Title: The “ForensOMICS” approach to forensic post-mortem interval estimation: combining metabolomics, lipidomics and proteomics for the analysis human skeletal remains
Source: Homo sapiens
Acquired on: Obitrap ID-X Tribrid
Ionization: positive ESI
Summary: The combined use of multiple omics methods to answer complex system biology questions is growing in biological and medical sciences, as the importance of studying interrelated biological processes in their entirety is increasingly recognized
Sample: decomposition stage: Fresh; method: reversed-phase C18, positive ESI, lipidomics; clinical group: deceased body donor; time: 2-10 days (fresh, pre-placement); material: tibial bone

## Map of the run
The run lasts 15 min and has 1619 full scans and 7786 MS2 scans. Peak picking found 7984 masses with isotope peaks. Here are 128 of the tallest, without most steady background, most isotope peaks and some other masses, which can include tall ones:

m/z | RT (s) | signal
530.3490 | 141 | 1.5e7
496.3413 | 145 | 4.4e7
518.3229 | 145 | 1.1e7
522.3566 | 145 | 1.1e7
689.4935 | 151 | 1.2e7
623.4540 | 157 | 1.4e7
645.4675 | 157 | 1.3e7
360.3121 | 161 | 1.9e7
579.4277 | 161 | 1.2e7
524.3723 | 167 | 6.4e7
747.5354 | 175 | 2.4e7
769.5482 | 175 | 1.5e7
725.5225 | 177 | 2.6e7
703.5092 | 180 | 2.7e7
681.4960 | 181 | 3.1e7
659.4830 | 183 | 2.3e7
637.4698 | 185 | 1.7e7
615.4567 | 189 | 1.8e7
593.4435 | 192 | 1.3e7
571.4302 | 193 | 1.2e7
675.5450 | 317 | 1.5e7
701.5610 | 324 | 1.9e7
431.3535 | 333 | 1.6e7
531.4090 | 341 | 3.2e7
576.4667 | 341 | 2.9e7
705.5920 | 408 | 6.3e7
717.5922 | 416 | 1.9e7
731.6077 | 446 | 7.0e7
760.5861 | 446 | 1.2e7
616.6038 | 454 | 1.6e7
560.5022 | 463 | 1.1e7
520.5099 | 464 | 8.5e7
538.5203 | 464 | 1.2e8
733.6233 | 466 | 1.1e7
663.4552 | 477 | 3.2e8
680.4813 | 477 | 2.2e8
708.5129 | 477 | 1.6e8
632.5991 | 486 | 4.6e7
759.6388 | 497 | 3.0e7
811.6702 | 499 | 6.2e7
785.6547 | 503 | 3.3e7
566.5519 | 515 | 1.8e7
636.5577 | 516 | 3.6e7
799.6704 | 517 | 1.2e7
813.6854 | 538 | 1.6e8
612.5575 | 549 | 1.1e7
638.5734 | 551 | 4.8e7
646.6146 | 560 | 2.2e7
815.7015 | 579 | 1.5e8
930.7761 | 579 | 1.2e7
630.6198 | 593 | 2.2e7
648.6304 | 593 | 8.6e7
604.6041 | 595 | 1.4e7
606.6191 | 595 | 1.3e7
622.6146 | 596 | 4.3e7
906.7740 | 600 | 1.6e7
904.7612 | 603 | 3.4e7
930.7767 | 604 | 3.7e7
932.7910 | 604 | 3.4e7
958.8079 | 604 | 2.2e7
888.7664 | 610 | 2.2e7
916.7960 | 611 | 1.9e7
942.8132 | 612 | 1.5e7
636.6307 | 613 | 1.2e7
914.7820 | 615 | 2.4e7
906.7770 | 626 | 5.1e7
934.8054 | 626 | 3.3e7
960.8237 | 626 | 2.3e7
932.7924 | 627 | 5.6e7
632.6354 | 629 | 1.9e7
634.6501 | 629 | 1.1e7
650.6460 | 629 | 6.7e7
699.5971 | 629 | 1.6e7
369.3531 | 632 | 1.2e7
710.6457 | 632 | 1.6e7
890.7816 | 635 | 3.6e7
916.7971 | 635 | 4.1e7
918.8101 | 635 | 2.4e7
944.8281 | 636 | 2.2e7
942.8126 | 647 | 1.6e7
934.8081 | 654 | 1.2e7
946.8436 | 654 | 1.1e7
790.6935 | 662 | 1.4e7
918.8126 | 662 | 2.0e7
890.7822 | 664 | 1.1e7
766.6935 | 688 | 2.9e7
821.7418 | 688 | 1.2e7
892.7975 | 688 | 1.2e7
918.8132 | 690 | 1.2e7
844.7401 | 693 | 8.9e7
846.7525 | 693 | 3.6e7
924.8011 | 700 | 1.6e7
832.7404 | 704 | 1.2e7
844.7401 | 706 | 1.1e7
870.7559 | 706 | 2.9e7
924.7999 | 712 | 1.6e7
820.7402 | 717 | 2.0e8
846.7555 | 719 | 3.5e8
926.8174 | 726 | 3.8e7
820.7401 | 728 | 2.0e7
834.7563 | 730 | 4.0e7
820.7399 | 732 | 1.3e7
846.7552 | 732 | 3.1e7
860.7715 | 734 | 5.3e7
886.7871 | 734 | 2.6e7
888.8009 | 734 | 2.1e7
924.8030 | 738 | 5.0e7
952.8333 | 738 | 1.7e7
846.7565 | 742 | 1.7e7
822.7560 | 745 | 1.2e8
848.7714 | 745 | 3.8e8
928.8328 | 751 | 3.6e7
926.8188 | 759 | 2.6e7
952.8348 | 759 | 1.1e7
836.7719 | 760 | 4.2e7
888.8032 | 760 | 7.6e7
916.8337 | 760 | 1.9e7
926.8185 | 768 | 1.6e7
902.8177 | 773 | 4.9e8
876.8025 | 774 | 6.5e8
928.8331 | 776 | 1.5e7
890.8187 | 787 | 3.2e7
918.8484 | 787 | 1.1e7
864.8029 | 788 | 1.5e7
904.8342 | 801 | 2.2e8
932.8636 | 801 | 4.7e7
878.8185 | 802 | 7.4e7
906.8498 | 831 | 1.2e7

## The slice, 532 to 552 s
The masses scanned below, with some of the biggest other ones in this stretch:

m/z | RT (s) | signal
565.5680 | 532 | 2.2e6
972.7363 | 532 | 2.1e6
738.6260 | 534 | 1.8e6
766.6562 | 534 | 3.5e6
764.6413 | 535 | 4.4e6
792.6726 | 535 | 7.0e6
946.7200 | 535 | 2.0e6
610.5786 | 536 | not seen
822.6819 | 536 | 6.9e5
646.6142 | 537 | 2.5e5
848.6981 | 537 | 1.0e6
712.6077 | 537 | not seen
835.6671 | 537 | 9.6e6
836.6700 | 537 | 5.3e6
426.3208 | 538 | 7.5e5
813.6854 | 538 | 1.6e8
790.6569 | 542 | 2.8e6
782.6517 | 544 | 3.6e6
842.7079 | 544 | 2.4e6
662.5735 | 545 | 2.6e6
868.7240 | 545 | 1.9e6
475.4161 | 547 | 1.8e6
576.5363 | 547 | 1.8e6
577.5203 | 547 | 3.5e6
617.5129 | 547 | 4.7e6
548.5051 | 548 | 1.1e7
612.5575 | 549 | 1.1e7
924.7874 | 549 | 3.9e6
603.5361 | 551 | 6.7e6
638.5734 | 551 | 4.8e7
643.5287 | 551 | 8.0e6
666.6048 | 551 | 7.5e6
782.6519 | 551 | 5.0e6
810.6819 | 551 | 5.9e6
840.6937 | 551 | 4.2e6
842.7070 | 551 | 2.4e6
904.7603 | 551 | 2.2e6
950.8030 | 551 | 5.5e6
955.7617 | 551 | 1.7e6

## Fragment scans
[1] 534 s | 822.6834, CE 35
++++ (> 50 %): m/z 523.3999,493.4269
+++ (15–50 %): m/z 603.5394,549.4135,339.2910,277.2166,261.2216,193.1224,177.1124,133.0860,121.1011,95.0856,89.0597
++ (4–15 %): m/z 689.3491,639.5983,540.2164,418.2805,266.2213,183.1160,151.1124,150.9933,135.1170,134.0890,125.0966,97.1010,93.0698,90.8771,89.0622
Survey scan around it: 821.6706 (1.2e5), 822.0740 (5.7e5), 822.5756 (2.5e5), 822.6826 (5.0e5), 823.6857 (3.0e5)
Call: Fragments with one fitting formula: 151.1124 C10H15O+, 125.0966 C8H13O+, 121.1011 C9H13+, 95.0856 C7H11+, 89.0597 C4H9O2+. Possible markers: 89.0597 (polyethylene glycol unit). No confident formula. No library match. The spectrum may be mixed.

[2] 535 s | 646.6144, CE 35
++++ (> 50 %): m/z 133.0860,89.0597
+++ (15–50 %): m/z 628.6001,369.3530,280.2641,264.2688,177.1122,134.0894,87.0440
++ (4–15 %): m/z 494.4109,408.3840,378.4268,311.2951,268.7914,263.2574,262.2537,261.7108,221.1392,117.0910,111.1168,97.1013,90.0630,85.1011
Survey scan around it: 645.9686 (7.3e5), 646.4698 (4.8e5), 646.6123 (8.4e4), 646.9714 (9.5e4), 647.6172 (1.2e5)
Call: Fragments with one fitting formula: 117.0910 C6H13O2+, 97.1013 C7H13+, 89.0597 C4H9O2+, 87.0440 C4H7O2+, 85.1011 C6H13+. Possible markers: 89.0597 (polyethylene glycol unit). No confident formula. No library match. The spectrum may be mixed.

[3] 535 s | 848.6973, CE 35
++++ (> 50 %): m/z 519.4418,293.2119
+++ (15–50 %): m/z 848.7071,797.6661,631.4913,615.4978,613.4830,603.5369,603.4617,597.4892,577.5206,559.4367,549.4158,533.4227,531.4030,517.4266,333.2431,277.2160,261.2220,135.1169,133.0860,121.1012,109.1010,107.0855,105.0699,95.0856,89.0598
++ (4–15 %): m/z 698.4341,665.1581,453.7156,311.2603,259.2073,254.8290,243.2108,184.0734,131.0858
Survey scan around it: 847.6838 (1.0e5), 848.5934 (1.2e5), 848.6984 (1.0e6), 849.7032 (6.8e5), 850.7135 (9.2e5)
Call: Fragments with one fitting formula: 121.1012 C9H13+, 109.1010 C8H13+, 105.0699 C8H9+, 95.0856 C7H11+, 89.0598 C4H9O2+. Possible markers: 89.0598 (polyethylene glycol unit). No confident formula. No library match.

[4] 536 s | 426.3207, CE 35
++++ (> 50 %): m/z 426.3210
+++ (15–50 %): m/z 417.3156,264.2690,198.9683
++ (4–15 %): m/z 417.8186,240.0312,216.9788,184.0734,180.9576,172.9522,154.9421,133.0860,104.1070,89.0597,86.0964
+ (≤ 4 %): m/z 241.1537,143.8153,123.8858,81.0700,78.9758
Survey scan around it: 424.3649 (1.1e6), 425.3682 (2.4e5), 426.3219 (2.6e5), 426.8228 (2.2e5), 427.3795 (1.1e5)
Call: Best ion formula, uncertain: C24H44NO5+. A better scan would help confirm this.

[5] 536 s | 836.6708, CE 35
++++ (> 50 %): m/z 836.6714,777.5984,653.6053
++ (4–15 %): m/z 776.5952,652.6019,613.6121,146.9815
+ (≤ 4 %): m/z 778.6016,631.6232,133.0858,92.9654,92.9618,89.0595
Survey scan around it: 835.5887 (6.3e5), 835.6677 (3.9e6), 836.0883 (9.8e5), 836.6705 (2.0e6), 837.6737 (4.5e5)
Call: Losses from the precursor: C3H9N to 777.5984. Probably SM 42:2;O2, C47H93N2O6P, as [M+Na]+. What was isolated is the M+1 isotope of that ion.

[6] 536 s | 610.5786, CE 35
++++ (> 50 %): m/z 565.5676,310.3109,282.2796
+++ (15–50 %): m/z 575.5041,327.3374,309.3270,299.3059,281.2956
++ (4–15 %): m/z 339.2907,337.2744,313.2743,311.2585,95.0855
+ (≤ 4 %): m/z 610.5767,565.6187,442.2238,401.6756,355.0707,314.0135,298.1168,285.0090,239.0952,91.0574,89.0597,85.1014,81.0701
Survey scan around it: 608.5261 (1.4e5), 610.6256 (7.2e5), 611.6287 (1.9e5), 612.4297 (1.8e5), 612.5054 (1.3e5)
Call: Assigned product ions: 313.2743 C19H37O3+, 310.3109 C20H40NO+, 282.2796 C18H36NO+. The ion is C38H76NO4+. Much of the strong signal is not assigned to this ion.

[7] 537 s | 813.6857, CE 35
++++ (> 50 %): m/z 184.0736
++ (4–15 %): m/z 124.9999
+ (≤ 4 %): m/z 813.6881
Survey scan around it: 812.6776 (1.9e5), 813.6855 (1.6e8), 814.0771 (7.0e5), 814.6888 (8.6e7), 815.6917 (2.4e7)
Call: Assigned product ions: 184.0736 C5H15NO4P+, 124.9999 C2H6O4P+. Probably SM 42:2;O2, C47H93N2O6P, as [M+H]+.

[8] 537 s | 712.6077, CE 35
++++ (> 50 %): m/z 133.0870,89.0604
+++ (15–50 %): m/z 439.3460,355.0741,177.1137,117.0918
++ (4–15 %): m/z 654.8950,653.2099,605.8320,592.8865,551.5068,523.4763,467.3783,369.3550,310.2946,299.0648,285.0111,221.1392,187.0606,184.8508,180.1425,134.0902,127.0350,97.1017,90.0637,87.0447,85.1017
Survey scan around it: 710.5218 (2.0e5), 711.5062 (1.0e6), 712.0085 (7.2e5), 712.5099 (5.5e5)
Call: Best ion formula, uncertain: C42H82NO7+. A better scan would help confirm this.

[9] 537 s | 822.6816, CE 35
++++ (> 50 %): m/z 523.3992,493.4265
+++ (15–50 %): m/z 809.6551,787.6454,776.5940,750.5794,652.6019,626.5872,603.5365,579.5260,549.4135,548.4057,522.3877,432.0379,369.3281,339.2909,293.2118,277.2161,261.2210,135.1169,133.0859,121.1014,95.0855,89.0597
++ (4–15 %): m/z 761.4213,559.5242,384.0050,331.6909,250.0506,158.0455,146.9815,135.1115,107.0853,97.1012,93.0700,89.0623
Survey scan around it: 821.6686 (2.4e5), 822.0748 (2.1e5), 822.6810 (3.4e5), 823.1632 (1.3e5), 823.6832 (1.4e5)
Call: Losses from the precursor: H2O + NH3 to 787.6454. Fragments with one fitting formula: 135.1169 C10H15+, 121.1014 C9H13+, 95.0855 C7H11+, 93.0700 C7H9+, 89.0597 C4H9O2+. Possible markers: 89.0597 (polyethylene glycol unit). No confident formula. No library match. The spectrum may be mixed.

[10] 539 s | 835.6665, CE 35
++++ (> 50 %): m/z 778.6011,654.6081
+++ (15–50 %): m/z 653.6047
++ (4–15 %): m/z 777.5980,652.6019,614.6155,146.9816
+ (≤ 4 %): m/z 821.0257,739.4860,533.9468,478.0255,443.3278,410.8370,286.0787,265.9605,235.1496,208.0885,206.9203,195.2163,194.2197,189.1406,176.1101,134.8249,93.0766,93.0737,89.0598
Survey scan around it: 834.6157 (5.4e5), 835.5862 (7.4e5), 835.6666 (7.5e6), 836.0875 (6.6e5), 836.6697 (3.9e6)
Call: Comes out with scan 7, and together they fit one molecule, C47H93N2O6P, as [M+H]+ there and [M+Na]+ here. So this ion is probably C47H93N2NaO6P+.

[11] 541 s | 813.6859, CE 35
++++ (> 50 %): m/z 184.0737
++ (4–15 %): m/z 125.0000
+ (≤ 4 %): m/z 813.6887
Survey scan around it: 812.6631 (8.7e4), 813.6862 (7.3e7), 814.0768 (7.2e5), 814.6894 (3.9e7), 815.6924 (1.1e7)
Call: Fragments: 184.0737 C5H15NO4P+, 125.0000 C2H6O4P+. Probably SM 42:2;O2, C47H93N2O6P, as [M+H]+.

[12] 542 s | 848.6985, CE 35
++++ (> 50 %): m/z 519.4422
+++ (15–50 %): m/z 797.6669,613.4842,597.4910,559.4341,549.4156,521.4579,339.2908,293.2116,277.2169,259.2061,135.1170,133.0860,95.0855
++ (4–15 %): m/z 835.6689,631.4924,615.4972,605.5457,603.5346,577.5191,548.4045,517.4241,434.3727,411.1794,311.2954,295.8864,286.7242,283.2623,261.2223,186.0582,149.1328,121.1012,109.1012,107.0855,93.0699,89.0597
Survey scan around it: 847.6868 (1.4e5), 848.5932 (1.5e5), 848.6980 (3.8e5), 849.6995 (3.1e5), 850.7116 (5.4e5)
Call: Best ion formula, uncertain: C48H97NO8P+. What was isolated is the M+2 isotope of that ion.

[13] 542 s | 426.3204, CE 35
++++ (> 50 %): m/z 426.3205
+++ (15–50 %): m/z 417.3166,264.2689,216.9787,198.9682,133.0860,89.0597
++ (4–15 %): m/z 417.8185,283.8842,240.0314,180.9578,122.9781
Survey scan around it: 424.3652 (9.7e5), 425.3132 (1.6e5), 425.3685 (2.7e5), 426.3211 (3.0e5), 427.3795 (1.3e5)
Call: Best ion formula, uncertain: C24H44NO5+. A better scan would help confirm this.

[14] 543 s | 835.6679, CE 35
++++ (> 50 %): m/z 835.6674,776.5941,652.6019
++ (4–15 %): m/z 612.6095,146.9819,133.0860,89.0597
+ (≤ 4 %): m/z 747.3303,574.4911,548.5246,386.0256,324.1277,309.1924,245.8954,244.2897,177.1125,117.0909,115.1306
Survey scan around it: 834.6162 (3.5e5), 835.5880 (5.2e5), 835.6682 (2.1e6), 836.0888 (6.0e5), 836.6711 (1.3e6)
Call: Elutes with scan 7, and the two masses fit one molecule, C47H93N2O6P, as [M+H]+ there and [M+Na]+ here. Fragment formulas: 776.5941 C44H84NNaO6P+, 612.6095 C42H78NO+, 146.9819 C2H5NaO4P+. [M+Na]+ of SM 42:2;O2, C47H93N2O6P.

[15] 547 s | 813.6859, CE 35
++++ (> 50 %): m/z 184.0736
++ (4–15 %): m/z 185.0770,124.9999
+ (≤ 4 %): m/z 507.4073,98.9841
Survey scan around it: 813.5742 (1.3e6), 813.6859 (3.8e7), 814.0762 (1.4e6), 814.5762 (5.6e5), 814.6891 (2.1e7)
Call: Lipid: SM 42:2;O2 (C47H93N2O6P, [M+H]+).

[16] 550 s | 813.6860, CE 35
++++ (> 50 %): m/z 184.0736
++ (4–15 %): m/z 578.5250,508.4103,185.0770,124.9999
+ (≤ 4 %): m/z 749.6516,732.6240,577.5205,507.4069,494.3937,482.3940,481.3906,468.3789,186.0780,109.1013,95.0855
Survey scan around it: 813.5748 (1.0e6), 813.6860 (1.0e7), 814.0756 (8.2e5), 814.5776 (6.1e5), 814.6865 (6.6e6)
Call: Assigned product ions: 184.0736 C5H15NO4P+, 124.9999 C2H6O4P+. Fragments are those of a sphingomyelin. Mass fits SM 42:2;O2, C47H93N2O6P, as [M+H]+. Sum composition; the individual chains are not resolved.

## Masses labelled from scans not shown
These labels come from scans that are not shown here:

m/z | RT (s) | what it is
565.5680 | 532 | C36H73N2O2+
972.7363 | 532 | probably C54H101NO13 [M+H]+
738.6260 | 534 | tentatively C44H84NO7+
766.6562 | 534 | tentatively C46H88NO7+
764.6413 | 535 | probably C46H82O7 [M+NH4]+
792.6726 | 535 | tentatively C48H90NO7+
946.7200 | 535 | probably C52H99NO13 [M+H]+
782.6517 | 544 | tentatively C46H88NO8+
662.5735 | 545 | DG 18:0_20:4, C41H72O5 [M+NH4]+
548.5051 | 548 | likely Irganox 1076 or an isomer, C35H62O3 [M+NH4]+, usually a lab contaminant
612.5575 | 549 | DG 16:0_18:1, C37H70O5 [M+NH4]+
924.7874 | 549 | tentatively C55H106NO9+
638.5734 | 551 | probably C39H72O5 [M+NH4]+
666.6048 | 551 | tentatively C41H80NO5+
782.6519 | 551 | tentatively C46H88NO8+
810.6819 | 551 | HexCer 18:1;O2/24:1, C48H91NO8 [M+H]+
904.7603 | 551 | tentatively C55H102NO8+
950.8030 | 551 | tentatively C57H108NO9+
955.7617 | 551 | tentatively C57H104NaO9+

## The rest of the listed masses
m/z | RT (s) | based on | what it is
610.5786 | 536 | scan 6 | probably C38H76NO4+ (the spectrum may be mixed) (not in the survey scan, so doubtful)
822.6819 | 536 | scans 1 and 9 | unknown
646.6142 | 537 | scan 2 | unknown
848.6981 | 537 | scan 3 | unknown
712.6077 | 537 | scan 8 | tentatively C42H82NO7+ (not in the survey scan, so doubtful)
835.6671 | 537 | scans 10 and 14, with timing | probably [M+Na]+ of the molecule that gives 813.6854 (likely SM 42:2;O2)
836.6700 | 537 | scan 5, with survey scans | probably an isotope peak of 835.6671
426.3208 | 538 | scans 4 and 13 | tentatively C24H44NO5+
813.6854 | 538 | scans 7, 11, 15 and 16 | likely SM 42:2;O2, C47H93N2O6P [M+H]+
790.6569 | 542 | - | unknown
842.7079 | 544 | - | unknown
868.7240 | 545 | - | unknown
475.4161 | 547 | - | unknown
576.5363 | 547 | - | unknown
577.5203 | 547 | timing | probably [M+H-H2O]+ of the molecule that gives 612.5575 (DG 16:0_18:1)
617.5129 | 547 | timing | probably [M+Na]+ of the molecule that gives 612.5575 (DG 16:0_18:1)
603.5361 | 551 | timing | probably [M+H-H2O]+ of the molecule that gives 638.5734 (C39H72O5)
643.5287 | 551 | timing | probably [M+Na]+ of the molecule that gives 638.5734 (C39H72O5)
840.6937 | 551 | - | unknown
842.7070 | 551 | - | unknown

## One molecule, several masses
- At 538 s, 2 masses probably come from one molecule, likely SM 42:2;O2 (C47H93N2O6P): 813.6854 [M+H]+ and 835.6671 [M+Na]+.
- At 549 s, 3 masses probably come from one molecule, DG 16:0_18:1 (C37H70O5): 612.5575 [M+NH4]+, 617.5129 [M+Na]+ and 577.5203 [M+H-H2O]+.
- At 551 s, 3 masses probably come from one molecule, C39H72O5: 638.5734 [M+NH4]+, 643.5287 [M+Na]+ and 603.5361 [M+H-H2O]+.